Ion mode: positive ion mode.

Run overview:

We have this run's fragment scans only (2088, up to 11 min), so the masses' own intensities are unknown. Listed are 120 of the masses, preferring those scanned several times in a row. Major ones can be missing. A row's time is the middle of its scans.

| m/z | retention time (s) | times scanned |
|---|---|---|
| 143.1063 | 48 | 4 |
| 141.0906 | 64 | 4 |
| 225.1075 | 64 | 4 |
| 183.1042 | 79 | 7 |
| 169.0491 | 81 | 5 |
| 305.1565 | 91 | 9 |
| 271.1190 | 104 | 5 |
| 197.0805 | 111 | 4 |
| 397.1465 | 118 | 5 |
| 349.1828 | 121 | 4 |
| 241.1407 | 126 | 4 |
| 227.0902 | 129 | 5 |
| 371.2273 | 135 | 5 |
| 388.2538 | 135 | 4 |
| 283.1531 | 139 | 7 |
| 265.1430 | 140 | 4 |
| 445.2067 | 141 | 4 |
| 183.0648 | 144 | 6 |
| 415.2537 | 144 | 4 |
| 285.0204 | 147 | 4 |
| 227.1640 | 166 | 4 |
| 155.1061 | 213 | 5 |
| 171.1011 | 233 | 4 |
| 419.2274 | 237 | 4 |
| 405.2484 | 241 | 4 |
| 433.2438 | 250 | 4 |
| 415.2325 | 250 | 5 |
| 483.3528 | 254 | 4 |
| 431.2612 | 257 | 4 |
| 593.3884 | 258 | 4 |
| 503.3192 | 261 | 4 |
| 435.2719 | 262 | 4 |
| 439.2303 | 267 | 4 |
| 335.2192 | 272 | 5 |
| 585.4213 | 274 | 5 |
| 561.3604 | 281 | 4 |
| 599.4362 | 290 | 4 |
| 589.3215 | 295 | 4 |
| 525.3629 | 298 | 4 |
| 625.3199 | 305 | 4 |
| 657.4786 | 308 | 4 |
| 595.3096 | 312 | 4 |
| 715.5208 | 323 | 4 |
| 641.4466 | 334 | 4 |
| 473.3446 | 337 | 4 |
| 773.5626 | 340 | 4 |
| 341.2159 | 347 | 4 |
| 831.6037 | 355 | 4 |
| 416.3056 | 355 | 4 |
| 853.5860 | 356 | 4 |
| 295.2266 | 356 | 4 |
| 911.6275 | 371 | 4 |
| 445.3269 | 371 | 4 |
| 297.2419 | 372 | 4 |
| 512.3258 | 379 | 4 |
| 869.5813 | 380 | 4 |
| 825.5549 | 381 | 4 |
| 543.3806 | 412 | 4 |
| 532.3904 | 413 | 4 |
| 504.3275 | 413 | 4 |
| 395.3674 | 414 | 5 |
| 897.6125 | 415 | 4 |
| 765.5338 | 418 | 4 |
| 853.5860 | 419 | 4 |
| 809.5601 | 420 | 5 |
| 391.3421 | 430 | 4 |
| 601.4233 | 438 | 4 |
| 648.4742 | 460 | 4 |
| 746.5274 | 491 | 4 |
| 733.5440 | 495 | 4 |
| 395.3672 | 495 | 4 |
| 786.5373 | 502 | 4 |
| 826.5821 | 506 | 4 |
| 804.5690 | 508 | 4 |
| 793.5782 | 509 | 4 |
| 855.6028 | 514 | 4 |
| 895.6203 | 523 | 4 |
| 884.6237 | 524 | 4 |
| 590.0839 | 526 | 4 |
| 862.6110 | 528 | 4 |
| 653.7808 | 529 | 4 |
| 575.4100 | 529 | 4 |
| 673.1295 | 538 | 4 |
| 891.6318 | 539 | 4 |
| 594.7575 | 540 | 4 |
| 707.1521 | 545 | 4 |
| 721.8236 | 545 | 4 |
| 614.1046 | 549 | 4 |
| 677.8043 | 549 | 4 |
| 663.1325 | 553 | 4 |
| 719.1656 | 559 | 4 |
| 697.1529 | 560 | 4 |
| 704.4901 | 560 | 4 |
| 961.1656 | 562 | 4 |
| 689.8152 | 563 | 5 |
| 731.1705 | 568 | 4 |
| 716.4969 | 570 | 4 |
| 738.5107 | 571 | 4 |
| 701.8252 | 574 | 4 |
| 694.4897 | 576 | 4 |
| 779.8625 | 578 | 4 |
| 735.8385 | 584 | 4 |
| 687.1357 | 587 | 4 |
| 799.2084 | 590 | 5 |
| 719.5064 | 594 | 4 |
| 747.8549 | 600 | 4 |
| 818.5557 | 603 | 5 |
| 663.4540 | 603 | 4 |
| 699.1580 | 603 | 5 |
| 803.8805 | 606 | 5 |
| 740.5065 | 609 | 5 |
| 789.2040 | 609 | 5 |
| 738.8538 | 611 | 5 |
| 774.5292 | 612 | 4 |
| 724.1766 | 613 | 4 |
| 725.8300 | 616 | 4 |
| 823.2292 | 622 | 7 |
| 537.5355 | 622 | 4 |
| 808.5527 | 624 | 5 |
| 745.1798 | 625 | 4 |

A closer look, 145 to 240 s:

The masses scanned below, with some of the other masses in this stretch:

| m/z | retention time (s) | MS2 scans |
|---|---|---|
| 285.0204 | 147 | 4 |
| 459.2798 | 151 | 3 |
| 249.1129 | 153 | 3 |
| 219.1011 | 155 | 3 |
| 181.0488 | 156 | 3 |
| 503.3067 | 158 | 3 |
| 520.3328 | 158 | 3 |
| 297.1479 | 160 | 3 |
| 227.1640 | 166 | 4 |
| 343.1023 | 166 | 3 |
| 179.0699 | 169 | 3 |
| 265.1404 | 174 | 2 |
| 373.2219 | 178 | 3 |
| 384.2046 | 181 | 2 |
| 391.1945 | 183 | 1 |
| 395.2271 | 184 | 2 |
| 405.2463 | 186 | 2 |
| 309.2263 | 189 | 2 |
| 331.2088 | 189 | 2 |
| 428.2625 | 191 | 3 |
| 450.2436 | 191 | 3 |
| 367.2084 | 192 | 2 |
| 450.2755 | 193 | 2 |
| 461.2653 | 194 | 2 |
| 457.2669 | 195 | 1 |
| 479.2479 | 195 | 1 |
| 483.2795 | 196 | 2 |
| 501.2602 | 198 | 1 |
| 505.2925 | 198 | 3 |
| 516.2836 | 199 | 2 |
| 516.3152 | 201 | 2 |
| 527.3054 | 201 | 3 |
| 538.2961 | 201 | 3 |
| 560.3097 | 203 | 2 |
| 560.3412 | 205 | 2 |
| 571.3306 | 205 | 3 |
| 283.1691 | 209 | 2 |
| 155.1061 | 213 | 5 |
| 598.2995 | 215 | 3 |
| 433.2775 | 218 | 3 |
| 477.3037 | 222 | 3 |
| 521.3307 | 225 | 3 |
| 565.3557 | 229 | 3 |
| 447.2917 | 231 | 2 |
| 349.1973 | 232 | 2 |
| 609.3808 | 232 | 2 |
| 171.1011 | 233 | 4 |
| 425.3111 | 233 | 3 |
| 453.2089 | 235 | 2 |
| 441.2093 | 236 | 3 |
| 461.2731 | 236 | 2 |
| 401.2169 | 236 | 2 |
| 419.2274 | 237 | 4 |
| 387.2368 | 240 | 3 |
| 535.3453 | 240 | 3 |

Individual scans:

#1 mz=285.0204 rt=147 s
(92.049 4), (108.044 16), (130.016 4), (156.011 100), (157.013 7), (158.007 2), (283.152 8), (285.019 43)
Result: C10H9ClN4O2S, seen as [M+H]+; assigned to Sulfachloropyridazine, Nc1ccc(S(=O)(=O)Nc2ccc(Cl)nn2)cc1. Likely class: Benzene and substituted derivatives.
Ranked candidates for C10H9ClN4O2S [M+H]+: Sulfachloropyridazine, Nc1ccc(S(=O)(=O)Nc2ccc(Cl)nn2)cc1: 0.90 | Sulfaclozine, Nc1ccc(S(=O)(=O)Nc2cncc(Cl)n2)cc1: 0.04 | something else: 0.06
Peaks: 108.044 C6H6NO+ | 130.016 C4H5ClN3+ (*Nc1ccc(Cl)nn1) | 156.011 C6H6NO2S+ (*S(=O)(=O)c1ccc(N)cc1) | 285.019 C10H10ClN4O2S+ (precursor)

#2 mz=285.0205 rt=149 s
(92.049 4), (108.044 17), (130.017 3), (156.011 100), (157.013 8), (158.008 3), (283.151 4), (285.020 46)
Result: C10H9ClN4O2S, seen as [M+H]+; assigned to Sulfachloropyridazine, Nc1ccc(S(=O)(=O)Nc2ccc(Cl)nn2)cc1. Likely class: Benzene and substituted derivatives.
Ranked candidates for C10H9ClN4O2S [M+H]+: Sulfachloropyridazine, Nc1ccc(S(=O)(=O)Nc2ccc(Cl)nn2)cc1: 0.91 | Sulfaclozine, Nc1ccc(S(=O)(=O)Nc2cncc(Cl)n2)cc1: 0.04 | something else: 0.05
Peaks: 92.049 C6H6N+ (*c1ccc(N)cc1) | 108.044 C6H6NO+ | 156.011 C6H6NO2S+ (*S(=O)(=O)c1ccc(N)cc1) | 285.020 C10H10ClN4O2S+ (precursor)

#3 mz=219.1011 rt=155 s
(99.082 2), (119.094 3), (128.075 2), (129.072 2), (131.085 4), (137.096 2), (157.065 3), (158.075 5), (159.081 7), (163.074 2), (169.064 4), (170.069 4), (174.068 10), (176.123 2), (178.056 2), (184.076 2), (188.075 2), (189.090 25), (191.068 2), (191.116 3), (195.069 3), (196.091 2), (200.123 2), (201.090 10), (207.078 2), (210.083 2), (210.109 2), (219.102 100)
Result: Composition C13H15O3+; not identified further.
Ranked candidates for C13H16O4 [M+H-H2O]+: CC(=O)c1ccc2c(c1)C(O)C(C(C)(C)O)O2: 0.14 | something else: 0.86
Peaks: 131.085 C10H11+ | 137.096 C9H13O+ | 157.065 C11H9O+ | 159.081 C11H11O+ | 163.074 C10H11O2+ | 169.064 C12H9O+ | 174.068 C11H10O2+• | 189.090 C12H13O2+ | 201.090 C13H13O2+ | 219.102 C13H15O3+ (precursor)

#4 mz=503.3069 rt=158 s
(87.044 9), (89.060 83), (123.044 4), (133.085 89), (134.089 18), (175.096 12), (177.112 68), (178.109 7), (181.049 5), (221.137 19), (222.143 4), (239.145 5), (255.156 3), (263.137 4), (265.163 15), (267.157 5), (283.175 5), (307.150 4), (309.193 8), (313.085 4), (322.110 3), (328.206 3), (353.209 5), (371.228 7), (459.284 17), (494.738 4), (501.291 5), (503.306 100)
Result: Formula C22H46O12, ion [M+H]+. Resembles undecaethylene glycol (OCCOCCOCCOCCOCCOCCOCCOCCOCCOCCOCCO) but not peak for peak; possibly an isomer. Class: Organic oxygen compounds > Organooxygen compounds.
Peaks: 87.044 C4H7O2+ | 89.060 C4H9O2+ | 133.085 C6H13O3+ | 175.096 C8H15O4+ | 177.112 C8H17O4+ | 221.137 C10H21O5+ | 283.175 C12H27O7+ | 503.306 C22H47O12+ (precursor)

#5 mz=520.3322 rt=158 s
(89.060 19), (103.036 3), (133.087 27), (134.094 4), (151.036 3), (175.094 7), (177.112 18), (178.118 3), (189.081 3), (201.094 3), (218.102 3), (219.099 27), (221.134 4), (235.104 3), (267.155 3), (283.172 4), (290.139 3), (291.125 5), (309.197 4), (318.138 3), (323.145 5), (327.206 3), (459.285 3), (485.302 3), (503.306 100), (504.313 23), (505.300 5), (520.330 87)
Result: Elutes with scan 4, and together they fit one molecule, C22H46O12, as [M+H]+ there and [M+NH4]+ here. [M+NH4]+ of C22H46O12, probably undecaethylene glycol, OCCOCCOCCOCCOCCOCCOCCOCCOCCOCCOCCO. Likely class: Organooxygen compounds. This scan alone may not settle the call.
Ranked candidates for C22H46O12 [M+NH4]+: undecaethylene glycol, OCCOCCOCCOCCOCCOCCOCCOCCOCCOCCOCCO: 0.71 | something else: 0.29
Peaks: 89.060 C4H9O2+ (*CCOCCO) | 177.112 C8H17O4+ (*CCOCCOCCOCCO) | 503.306 C22H47O12+ | 520.330 C22H50NO12+ (precursor)

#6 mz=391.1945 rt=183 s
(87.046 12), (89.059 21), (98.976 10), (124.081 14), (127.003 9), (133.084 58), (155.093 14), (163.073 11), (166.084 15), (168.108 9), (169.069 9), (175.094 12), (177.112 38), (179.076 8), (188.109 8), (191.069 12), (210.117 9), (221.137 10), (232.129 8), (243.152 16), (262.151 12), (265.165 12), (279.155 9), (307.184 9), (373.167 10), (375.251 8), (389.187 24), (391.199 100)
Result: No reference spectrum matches. No formula scored well. Losses from the precursor: C5H7NO3 to 262.151. By mass alone: 155.093 C6H11N4O+, 127.003 C5H3O4+.

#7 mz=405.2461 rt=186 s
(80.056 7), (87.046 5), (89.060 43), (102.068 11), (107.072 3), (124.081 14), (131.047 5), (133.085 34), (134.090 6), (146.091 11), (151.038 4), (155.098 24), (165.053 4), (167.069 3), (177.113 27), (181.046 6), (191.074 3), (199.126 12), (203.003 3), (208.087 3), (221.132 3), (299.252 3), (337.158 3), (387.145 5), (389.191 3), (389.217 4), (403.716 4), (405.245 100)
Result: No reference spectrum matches. No formula scored well. By mass alone: 89.060 C4H9O2+. Possible markers: 89.060 (polyethylene glycol unit).

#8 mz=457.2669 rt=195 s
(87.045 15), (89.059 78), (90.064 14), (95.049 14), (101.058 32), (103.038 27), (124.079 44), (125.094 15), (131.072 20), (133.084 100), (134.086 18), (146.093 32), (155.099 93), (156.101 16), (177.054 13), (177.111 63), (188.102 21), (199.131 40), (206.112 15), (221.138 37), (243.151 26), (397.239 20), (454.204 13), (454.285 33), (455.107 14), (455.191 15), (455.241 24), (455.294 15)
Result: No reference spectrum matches. No formula scored well. By mass alone: 103.038 C4H7O3+, 95.049 C6H7O+, 89.059 C4H9O2+. Possible markers: 89.059 (polyethylene glycol unit).

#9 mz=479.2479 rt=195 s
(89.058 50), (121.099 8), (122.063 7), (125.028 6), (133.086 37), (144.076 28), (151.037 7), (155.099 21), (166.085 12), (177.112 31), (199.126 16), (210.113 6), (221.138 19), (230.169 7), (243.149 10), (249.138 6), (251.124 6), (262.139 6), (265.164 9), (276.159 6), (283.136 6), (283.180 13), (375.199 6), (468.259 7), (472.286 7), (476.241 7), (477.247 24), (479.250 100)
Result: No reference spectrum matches. No formula scored well. By mass alone: 144.076 C5H10N3O2+, 133.086 C6H13O3+. Possible markers: 133.086 (polyethylene glycol unit).

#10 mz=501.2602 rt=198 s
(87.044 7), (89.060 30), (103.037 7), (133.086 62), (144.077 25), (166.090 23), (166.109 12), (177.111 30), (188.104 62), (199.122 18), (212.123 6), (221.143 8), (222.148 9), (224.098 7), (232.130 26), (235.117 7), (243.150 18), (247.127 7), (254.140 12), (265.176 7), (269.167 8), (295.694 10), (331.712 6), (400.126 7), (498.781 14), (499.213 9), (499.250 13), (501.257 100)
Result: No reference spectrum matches. No formula scored well. By mass alone: 133.086 C6H13O3+, 89.060 C4H9O2+, 87.044 C4H7O2+. Possible markers: 133.086 (polyethylene glycol unit), 89.060 (polyethylene glycol unit).

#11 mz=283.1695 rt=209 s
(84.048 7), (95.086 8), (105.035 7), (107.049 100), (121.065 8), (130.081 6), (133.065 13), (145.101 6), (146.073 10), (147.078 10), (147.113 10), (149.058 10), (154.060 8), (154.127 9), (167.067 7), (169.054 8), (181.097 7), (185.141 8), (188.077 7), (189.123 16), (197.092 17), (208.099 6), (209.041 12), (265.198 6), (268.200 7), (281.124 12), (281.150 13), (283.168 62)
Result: Composition C19H23O2+; not identified further.
Peaks: 95.086 C7H11+ | 107.049 C7H7O+ | 121.065 C8H9O+ | 133.065 C9H9O+ | 145.101 C11H13+ | 283.168 C19H23O2+ (precursor)

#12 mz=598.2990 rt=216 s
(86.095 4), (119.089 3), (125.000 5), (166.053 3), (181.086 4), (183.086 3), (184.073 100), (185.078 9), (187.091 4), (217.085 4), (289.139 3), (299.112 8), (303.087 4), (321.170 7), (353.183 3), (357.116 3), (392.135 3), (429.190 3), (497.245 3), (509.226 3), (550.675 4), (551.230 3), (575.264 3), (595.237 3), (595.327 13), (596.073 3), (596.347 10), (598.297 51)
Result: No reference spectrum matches. Formula candidates: C31H45NNaO9+, score 0.10.

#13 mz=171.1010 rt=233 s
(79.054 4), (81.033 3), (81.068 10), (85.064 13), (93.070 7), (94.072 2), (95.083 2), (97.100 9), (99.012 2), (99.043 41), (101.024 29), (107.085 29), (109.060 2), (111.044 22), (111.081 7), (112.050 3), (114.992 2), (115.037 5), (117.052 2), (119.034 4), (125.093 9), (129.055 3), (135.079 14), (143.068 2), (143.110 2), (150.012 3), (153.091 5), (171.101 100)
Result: Likely formula C9H14O3 ([M+H]+, ion C9H15O3+).
Peaks: 79.054 C6H7+ | 81.033 C5H5O+ | 85.064 C5H9O+ | 93.070 C7H9+ | 97.100 C7H13+ | 99.043 C5H7O2+ | 101.024 C4H5O3+ | 107.085 C8H11+ | 111.044 C6H7O2+ | 111.081 C7H11O+ | 129.055 C6H9O3+ | 153.091 C9H13O2+ | 171.101 C9H15O3+ (precursor)

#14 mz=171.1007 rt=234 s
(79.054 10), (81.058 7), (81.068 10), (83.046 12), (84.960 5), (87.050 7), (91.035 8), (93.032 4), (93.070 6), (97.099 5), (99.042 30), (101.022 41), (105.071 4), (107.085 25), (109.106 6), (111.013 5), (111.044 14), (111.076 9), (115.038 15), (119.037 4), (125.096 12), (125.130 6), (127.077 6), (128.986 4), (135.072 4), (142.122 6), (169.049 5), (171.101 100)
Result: Composition C9H15O3+; not identified further. This scan alone may not settle the call.

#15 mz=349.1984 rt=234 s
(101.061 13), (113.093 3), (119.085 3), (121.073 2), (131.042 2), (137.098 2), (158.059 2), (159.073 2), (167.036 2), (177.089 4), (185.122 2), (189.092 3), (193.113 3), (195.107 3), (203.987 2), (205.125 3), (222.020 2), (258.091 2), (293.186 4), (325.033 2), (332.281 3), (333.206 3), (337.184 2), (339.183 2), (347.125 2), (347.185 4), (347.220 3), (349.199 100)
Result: Ion formula probably C18H30NaO5+. This scan alone may not settle the call.

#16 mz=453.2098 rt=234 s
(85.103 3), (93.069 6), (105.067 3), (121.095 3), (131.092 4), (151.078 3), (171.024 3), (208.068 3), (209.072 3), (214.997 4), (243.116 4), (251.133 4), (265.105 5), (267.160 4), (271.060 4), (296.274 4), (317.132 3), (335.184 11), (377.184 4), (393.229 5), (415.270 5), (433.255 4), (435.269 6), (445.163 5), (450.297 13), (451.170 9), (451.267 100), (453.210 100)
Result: Ion formula probably C21H34NaO9+. Another ion of the same compound would help confirm this. Some main peaks are unassigned, so the spectrum may be mixed.

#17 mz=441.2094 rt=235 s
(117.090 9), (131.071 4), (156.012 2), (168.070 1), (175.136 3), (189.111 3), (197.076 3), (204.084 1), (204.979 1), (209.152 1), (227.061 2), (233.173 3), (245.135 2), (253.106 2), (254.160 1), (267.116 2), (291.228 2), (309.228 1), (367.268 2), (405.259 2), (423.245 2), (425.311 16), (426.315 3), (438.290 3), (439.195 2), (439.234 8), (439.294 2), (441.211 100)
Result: Ion formula probably C21H30N4NaO5+. Another ion of the same compound would help confirm this.

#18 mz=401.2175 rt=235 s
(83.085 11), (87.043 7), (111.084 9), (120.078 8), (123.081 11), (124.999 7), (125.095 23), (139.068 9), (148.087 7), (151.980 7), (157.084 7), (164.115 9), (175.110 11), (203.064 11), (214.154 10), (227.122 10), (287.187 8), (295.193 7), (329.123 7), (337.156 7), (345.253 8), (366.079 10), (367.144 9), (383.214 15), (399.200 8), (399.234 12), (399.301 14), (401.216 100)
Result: Ion formula probably C20H33O8+. This scan alone may not settle the call.

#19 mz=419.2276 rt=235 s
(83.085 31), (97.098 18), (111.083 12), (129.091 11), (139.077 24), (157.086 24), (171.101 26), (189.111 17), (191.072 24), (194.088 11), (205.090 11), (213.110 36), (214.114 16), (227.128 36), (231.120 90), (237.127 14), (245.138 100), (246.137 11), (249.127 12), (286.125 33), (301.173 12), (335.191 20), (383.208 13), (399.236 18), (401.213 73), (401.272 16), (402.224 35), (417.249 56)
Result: Ion formula probably C21H31N4O5+. This scan alone may not settle the call.

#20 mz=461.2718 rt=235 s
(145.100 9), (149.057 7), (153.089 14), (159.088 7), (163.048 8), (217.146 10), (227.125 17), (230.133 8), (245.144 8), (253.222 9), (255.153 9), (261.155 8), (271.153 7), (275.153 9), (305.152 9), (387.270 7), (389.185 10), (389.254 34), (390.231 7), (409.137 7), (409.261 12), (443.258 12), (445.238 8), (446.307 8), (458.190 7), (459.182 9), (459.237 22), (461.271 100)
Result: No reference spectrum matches. No formula scored well. Losses from the precursor: C2H2O3 to 387.270.

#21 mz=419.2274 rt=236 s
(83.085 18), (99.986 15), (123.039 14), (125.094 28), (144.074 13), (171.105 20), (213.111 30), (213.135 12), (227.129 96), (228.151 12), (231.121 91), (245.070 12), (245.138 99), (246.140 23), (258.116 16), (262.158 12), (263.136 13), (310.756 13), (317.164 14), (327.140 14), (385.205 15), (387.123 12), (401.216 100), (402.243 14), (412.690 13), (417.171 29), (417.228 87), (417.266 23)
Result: Ion formula probably C21H31N4O5+. This scan alone may not settle the call.
Peaks: 83.085 C6H11+ | 123.039 C2H7N2O4+ | 213.111 C9H15N3O3+• | 227.129 C13H15N4+ | 228.151 C16H20O+• | 245.138 C12H21O5+ | 258.116 C18H14N2+• | 262.158 C19H20N+ | 401.216 C21H29N4O4+

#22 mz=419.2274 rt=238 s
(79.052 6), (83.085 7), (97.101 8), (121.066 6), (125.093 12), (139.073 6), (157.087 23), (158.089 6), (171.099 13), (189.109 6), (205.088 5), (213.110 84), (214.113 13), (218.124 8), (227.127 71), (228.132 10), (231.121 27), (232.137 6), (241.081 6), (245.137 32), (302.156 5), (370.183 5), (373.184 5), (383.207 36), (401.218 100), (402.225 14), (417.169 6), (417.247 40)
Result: Ion formula probably C21H31N4O5+. This scan alone may not settle the call.
Peaks: 83.085 C6H11+ | 97.101 C7H13+ | 213.110 C9H15N3O3+• | 227.127 C12H19O4+ | 231.121 C11H19O5+ | 241.081 C10H13N2O5+ | 245.137 C12H21O5+ | 383.207 C21H27N4O3+ | 401.218 C21H29N4O4+ | 402.225 C21H30N4O4+•

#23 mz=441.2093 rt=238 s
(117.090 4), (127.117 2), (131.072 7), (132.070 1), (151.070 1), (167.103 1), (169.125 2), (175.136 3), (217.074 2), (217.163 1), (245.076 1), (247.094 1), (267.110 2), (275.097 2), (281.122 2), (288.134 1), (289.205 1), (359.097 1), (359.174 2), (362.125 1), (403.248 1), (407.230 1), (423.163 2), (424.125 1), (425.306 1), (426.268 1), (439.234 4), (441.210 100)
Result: Composition C20H34NaO9+; not identified further. Another ion of the same compound would help confirm this.

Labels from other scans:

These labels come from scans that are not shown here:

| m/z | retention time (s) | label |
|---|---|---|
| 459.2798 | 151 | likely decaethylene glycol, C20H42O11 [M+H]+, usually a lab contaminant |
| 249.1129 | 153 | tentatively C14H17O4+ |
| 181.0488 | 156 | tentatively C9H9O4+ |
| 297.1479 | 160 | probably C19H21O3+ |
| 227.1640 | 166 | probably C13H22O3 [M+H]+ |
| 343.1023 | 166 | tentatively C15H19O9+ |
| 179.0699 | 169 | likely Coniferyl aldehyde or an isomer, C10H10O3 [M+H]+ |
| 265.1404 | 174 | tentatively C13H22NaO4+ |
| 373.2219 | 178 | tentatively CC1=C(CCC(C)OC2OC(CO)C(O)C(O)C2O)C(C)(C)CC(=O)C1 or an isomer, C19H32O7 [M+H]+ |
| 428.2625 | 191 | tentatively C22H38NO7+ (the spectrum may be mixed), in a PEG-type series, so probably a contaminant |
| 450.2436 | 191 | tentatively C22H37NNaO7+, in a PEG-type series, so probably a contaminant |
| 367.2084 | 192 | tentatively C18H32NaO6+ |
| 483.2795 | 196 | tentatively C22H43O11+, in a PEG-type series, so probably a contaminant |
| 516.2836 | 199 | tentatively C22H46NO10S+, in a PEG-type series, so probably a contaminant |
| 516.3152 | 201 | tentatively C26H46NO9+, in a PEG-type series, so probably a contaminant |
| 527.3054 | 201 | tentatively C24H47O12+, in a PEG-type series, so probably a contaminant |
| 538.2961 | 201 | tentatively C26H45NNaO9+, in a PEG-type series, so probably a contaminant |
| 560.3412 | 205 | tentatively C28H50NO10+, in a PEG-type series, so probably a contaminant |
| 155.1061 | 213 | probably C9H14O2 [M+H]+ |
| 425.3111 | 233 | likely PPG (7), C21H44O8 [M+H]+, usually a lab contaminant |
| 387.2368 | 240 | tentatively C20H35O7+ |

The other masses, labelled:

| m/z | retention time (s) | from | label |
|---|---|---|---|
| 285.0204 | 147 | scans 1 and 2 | Sulfachloropyridazine, C10H9ClN4O2S [M+H]+, often an added standard |
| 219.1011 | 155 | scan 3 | C13H15O3+ |
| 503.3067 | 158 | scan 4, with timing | probably [M+H]+ of the molecule that gives 520.3328 (likely undecaethylene glycol), usually a lab contaminant |
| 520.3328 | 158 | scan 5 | likely undecaethylene glycol, C22H46O12 [M+NH4]+, usually a lab contaminant |
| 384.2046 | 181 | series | likely a PEG-type polymer or detergent, in a series 44.026 Da apart in neutral mass |
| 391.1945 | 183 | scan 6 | unknown |
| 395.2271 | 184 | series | likely a PEG-type polymer or detergent, in a series 44.026 Da apart in neutral mass |
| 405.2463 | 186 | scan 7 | unknown |
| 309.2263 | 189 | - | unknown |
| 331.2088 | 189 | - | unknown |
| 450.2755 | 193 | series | likely a PEG-type polymer or detergent, in a series 44.026 Da apart in neutral mass |
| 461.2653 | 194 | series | likely a PEG-type polymer or detergent, in a series 44.026 Da apart in neutral mass |
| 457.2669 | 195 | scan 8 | unknown |
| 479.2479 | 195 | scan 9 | unknown |
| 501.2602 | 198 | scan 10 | unknown |
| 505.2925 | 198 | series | likely a PEG-type polymer or detergent, in a series 44.026 Da apart in neutral mass |
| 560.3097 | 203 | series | likely a PEG-type polymer or detergent, in a series 44.026 Da apart in neutral mass |
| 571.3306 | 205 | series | likely a PEG-type polymer or detergent, in a series 44.026 Da apart in neutral mass |
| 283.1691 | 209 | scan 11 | C19H23O2+ |
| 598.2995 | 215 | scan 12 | unknown |
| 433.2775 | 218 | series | likely a PEG-type polymer or detergent, in a series 44.026 Da apart in neutral mass |
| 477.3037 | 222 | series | likely a PEG-type polymer or detergent, in a series 44.026 Da apart in neutral mass |
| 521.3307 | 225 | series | likely a PEG-type polymer or detergent, in a series 44.026 Da apart in neutral mass |
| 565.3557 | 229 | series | likely a PEG-type polymer or detergent, in a series 44.026 Da apart in neutral mass |
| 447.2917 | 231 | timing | probably [M+Na]+ of the molecule that gives 425.3111 (likely PPG (7)), usually a lab contaminant |
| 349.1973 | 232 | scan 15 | tentatively C18H30NaO5+ |
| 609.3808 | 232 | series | likely a PEG-type polymer or detergent, in a series 44.026 Da apart in neutral mass |
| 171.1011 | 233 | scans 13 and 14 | probably C9H14O3 [M+H]+ |
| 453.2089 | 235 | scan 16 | tentatively C21H34NaO9+ (the spectrum may be mixed) |
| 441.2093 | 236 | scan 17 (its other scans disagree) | tentatively C21H30N4NaO5+ |
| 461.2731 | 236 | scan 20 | unknown |
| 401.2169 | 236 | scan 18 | tentatively C20H33O8+ |
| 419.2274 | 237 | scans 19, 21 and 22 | tentatively C21H31N4O5+ |
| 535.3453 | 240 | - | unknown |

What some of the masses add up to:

- At 158 s, 2 masses probably come from one molecule, likely undecaethylene glycol (C22H46O12), usually a lab contaminant: 520.3328 [M+NH4]+ and 503.3067 [M+H]+.
- At 233 s, 2 masses probably come from one molecule, likely PPG (7) (C21H44O8), usually a lab contaminant: 425.3111 [M+H]+ and 447.2917 [M+Na]+.